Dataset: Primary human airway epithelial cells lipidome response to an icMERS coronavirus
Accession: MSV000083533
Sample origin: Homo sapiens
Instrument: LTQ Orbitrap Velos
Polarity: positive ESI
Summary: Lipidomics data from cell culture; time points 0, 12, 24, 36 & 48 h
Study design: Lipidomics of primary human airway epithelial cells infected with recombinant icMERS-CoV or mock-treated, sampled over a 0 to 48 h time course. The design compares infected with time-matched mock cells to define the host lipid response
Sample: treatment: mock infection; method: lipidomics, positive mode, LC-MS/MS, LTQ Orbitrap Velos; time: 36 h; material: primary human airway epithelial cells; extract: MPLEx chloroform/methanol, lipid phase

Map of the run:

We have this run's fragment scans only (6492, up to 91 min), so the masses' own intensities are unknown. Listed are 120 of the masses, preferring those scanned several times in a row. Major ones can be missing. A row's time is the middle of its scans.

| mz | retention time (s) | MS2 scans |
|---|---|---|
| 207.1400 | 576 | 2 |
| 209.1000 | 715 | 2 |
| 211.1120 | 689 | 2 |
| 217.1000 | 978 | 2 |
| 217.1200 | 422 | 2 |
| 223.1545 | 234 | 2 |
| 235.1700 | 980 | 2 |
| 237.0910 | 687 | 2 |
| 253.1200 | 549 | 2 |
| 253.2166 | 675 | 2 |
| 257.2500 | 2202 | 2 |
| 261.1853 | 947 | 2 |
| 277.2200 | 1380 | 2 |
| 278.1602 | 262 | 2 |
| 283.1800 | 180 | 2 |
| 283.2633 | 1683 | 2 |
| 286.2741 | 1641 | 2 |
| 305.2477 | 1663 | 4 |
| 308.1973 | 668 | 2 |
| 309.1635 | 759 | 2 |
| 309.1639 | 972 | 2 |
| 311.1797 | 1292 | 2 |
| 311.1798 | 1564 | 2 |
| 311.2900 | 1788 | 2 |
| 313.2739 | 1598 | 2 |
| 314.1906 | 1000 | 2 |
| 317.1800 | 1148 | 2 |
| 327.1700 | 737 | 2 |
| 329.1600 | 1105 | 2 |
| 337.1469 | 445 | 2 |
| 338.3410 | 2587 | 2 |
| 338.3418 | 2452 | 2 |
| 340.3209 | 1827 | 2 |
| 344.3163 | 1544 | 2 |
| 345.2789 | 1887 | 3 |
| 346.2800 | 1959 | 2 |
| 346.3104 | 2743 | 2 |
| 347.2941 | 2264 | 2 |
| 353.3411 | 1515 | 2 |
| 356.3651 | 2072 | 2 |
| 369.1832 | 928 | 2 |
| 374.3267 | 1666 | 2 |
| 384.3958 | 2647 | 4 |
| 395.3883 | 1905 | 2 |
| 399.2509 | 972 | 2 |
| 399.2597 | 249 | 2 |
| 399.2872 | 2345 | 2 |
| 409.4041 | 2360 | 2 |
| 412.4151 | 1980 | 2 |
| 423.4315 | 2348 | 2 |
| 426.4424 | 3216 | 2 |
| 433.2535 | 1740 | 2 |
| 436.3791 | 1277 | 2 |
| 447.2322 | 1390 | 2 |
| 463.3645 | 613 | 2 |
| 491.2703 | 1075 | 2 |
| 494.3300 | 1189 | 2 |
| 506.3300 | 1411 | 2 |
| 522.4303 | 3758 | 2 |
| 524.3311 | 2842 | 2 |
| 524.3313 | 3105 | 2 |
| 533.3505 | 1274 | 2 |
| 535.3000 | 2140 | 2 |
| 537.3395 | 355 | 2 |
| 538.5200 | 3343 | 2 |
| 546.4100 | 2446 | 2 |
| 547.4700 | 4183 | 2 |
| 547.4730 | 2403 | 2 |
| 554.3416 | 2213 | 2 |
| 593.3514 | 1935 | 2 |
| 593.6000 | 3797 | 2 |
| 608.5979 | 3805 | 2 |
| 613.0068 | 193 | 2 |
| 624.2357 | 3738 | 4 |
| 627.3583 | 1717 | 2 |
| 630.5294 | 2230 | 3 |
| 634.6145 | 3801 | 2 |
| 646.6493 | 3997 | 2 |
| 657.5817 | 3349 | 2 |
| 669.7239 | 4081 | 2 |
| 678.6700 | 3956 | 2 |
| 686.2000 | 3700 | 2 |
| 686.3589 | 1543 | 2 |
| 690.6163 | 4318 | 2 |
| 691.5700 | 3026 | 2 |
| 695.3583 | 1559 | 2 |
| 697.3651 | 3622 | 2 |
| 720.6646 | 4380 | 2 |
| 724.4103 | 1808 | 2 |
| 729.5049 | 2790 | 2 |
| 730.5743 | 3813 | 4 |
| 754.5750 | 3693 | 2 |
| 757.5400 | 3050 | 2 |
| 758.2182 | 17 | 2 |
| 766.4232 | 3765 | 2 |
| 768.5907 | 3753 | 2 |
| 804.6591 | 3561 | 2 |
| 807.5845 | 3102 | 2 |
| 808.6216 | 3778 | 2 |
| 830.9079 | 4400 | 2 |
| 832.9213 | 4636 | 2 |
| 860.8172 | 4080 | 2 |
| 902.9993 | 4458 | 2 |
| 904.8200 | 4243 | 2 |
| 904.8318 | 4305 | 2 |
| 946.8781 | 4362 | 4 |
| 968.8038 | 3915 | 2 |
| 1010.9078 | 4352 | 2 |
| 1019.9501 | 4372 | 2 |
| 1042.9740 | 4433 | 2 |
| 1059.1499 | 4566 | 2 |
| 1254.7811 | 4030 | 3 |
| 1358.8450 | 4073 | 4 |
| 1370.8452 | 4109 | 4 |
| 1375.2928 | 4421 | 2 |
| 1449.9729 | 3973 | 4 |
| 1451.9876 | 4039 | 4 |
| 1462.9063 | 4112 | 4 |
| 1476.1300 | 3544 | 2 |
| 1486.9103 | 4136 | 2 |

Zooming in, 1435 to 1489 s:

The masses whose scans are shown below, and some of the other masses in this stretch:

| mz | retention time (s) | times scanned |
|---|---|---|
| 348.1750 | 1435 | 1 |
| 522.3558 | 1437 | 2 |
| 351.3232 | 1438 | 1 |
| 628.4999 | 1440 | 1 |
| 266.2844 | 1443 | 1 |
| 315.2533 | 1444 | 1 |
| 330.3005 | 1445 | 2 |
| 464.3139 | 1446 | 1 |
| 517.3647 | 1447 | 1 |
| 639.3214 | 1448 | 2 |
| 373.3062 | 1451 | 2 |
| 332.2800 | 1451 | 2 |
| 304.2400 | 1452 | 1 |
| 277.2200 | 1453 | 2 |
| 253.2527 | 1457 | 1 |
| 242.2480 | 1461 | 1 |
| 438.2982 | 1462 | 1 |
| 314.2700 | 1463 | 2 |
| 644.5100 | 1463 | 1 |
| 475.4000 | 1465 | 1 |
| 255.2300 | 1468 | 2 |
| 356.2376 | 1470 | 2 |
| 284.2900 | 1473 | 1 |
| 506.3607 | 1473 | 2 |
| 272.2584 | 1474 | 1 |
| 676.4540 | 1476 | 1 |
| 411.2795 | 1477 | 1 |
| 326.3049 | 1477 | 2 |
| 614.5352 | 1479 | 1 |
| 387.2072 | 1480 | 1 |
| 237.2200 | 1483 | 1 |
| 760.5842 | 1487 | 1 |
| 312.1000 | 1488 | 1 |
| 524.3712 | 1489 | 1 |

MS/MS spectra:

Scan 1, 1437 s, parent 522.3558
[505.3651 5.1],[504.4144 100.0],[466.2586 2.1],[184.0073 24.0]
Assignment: Best ion formula, uncertain: C26H53NO7P+. Much of the strong signal is not assigned to this ion.

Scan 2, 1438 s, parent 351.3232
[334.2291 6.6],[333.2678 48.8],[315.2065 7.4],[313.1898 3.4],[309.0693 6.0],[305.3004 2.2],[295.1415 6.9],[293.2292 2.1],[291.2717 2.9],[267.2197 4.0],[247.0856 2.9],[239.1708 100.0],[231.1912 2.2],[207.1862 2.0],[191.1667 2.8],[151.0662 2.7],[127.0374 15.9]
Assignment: Best ion formula, uncertain: C19H39N6+. A better scan would help confirm this. Much of the strong signal is not assigned to this ion.

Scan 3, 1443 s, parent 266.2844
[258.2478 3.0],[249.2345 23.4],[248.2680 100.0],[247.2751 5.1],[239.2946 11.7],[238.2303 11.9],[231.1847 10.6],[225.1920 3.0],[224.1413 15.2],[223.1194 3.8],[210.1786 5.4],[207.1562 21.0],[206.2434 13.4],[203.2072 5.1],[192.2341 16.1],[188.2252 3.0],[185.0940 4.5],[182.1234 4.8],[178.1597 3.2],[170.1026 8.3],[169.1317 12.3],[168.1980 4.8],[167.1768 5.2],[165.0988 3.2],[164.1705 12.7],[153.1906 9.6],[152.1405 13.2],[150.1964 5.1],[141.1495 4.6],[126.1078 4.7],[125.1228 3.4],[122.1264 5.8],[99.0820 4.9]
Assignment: Best ion formula, uncertain: C18H36N+. Much of the strong signal is not assigned to this ion.

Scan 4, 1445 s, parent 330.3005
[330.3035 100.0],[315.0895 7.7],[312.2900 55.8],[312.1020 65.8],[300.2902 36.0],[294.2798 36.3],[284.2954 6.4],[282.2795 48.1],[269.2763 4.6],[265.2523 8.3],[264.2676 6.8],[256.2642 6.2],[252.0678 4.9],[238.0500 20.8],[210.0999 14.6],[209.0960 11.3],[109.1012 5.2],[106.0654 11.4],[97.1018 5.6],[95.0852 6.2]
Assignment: Ion C19H40NO3+, likely [M+H]+ of C19H39NO3; structure open. Estimated probability 0.75.
Fragment ions:
  330.3035: C19H40NO3+ (precursor)
  312.2900: C19H38NO2+ (H2O lost)
  300.2902: C18H38NO2+ (CH2O lost)
  294.2798: C19H36NO+ (2 H2O lost)
  284.2954: C18H38NO+ (CH2O2 lost)
  282.2795: C18H36NO+ (CH4O2 lost)
  265.2523: C18H33O+
  264.2676: C18H34N+
  256.2642: C16H34NO+ (C3H6O2 lost)
  109.1012: C8H13+
  106.0654: C7H8N+
  97.1018: C7H13+
  95.0852: C7H11+

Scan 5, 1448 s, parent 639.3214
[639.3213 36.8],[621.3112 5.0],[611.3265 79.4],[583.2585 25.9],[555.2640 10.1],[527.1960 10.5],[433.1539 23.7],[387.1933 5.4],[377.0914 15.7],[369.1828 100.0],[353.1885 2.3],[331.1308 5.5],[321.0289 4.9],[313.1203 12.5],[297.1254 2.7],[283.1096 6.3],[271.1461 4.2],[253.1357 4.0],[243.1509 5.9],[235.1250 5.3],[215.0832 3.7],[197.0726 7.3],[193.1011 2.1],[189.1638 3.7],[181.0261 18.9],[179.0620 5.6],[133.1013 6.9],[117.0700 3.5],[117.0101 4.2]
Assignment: Neutral losses: CO to 611.3265, C4H8 to 583.2585. By mass alone: 133.1013 C10H13+. Tentative formulas, best first: C33H53O8P2+ 0.47.

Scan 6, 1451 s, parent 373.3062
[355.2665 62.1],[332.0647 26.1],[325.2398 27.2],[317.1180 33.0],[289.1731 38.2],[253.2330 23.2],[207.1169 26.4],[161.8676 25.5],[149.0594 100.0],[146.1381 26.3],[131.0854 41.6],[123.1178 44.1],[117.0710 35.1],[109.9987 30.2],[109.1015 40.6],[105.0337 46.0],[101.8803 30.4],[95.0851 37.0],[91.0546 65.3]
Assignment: Best ion formula, uncertain: C20H41N2O4+. A better scan would help confirm this. Estimated probability 0.81.
Fragment ions:
  149.0594: C9H9O2+
  131.0854: C10H11+
  123.1178: C9H15+
  117.0710: C9H9+
  109.1015: C8H13+
  105.0337: C7H5O+
  95.0851: C7H11+
  91.0546: C7H7+

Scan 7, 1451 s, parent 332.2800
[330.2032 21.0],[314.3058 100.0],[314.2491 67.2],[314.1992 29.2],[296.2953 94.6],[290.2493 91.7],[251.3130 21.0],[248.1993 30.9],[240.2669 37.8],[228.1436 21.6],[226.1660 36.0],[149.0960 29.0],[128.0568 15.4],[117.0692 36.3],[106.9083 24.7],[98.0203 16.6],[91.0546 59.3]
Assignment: By mass alone: 117.0692 C9H9+, 91.0546 C7H7+. Often a marker: 91.0546 (benzyl or tropylium); isomers are possible.

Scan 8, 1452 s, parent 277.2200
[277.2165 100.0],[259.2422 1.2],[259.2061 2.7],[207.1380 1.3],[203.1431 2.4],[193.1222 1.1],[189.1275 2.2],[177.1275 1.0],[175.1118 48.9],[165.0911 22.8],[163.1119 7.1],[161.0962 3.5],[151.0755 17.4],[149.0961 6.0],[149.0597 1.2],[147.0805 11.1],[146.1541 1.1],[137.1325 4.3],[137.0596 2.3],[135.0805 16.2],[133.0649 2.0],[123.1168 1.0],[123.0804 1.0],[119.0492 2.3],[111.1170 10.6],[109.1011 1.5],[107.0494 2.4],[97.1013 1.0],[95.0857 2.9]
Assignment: Unknown.

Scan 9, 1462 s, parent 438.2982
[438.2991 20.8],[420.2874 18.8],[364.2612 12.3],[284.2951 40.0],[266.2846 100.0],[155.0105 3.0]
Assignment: [M+H]+ of LPE O-16:1, C21H44NO6P; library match, given at the level the spectrum supports. The chain is known only by its carbons and double bonds. (ether lysophosphatidylethanolamine).
Fragment ions:
  438.2991: C21H45NO6P+ (precursor)
  420.2874: C21H43NO5P+ (H2O lost)
  364.2612: C18H39NO4P+ (C3H6O2 lost)
  284.2951: C18H38NO+
  266.2846: C18H36N+
  155.0105: C3H8O5P+

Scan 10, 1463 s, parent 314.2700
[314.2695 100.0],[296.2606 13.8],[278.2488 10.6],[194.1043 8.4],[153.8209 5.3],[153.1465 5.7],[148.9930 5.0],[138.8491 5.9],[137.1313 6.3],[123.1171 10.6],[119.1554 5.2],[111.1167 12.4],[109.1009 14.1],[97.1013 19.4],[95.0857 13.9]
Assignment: Ion C18H36NO3+, likely [M+H]+ of C18H35NO3; structure open. Estimated probability 0.86.
Fragment ions:
  314.2695: C18H36NO3+ (precursor)
  278.2488: C18H32NO+ (2 H2O lost)
  123.1171: C9H15+
  111.1167: C8H15+
  109.1009: C8H13+
  97.1013: C7H13+
  95.0857: C7H11+
Chance of each structure for C18H35NO3 [M+H]+:
  N-palmitoylglycine, CCCCCCCCCCCCCCCC(=O)NCC(=O)O: 0.14
  none of these: 0.86

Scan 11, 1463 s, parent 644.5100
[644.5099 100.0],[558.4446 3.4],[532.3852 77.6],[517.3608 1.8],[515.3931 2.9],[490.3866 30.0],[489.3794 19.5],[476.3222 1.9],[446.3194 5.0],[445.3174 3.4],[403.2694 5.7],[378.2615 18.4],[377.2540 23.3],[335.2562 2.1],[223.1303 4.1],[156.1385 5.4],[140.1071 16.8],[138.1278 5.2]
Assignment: Tentative formulas, best first: C36H70NO8+ 0.80. The first would be C36H69NO8 as [M+H]+. Assuming C36H70NO8+: assigned ions: 532.3852 C28H54NO8+, 489.3794 C27H53O7+, 445.3174 C24H45O7+, 403.2694 C21H39O7+, 377.2540 C19H37O7+, 156.1385 C9H18NO+, 140.1071 C8H14NO+, 138.1278 C9H16N+.

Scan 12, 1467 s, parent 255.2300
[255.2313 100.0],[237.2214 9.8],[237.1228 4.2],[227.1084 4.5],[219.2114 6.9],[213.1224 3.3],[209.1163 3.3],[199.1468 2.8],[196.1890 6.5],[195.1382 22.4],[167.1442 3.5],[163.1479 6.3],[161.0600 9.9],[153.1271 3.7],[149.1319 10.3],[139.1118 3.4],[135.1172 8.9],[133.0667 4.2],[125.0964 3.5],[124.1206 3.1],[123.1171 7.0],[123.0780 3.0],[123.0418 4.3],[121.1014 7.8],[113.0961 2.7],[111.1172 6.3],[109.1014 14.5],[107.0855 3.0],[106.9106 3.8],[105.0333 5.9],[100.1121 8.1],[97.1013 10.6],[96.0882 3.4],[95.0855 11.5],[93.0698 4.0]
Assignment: Best ion formula, uncertain: C16H31O2+.

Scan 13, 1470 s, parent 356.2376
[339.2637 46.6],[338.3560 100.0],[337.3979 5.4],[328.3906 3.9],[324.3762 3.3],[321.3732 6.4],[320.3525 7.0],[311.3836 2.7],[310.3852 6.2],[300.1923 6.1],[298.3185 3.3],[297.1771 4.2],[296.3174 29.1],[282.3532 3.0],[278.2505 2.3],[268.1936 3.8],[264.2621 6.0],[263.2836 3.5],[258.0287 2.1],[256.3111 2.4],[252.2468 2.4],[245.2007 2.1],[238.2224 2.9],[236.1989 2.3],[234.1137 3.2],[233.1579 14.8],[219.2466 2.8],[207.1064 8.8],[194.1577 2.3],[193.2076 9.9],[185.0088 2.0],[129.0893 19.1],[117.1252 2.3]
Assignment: Ion formula C26H30N+; adduct and structure open. A better scan would help confirm this.

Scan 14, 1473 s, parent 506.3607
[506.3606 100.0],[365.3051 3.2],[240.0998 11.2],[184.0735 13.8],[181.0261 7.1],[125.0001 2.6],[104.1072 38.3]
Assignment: Ion C26H53NO6P+, likely [M+H]+ of C26H52NO6P; structure open. Estimated probability 0.98. Class: Glycerophospholipids.
Fragment ions:
  506.3606: C26H53NO6P+ (precursor)
  365.3051: C23H41O3+
  240.0998: C8H19NO5P+
  184.0735: C5H15NO4P+
  181.0261: C5H10O5P+
  125.0001: C2H6O4P+
  104.1072: C5H14NO+

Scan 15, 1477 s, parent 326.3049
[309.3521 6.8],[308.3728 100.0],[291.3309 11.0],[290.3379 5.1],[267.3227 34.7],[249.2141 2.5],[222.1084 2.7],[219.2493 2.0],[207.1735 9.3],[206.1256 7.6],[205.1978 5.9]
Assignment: Best ion formula, uncertain: C20H40NO2+. Much of the strong signal is not assigned to this ion.

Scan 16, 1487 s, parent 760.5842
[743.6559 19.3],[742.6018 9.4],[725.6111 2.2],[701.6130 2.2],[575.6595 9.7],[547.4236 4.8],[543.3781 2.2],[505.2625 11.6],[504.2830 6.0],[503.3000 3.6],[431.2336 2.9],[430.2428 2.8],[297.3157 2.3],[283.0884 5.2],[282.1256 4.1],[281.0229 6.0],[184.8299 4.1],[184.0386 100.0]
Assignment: Ion formula C42H83NO8P+; adduct and structure open. Estimated probability 0.95. Class: Glycerophospholipids.
Fragment ions:
  282.1256: C14H21NO3P+
  184.0386: C11H6NO2+

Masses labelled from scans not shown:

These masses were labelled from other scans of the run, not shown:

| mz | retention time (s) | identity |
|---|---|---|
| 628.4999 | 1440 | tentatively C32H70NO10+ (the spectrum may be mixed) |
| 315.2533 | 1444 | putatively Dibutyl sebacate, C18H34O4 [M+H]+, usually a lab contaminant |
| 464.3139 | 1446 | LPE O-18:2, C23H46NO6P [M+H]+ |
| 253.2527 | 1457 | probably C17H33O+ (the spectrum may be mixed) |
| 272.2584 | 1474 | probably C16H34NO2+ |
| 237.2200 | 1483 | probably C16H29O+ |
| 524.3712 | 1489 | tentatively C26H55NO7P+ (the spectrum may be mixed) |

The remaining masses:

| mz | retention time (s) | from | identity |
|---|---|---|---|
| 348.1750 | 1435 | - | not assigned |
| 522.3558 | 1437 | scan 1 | tentatively C26H53NO7P+ (the spectrum may be mixed) |
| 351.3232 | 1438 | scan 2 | tentatively C19H39N6+ (the spectrum may be mixed) |
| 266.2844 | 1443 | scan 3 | tentatively C18H36N+ (the spectrum may be mixed) |
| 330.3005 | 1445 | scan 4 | probably C19H39NO3 [M+H]+ |
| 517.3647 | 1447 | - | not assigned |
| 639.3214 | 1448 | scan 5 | not assigned |
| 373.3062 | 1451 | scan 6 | tentatively C20H41N2O4+ |
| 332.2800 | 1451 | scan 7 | not assigned |
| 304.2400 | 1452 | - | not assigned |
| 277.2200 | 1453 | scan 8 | not assigned |
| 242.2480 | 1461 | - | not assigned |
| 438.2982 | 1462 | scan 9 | putatively LPE O-16:1, C21H44NO6P [M+H]+ |
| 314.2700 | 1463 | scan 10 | probably C18H35NO3 [M+H]+ |
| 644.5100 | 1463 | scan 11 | not assigned |
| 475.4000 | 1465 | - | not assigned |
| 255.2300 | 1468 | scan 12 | tentatively C16H31O2+ |
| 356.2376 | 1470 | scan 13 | probably C26H30N+ |
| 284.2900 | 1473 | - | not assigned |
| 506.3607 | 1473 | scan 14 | probably C26H52NO6P [M+H]+ |
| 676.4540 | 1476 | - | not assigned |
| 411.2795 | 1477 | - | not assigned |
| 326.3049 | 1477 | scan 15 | tentatively C20H40NO2+ (the spectrum may be mixed) |
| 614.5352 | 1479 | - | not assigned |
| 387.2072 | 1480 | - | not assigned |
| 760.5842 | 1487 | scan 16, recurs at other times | C42H83NO8P+ (perhaps background, or a peak's tail) |
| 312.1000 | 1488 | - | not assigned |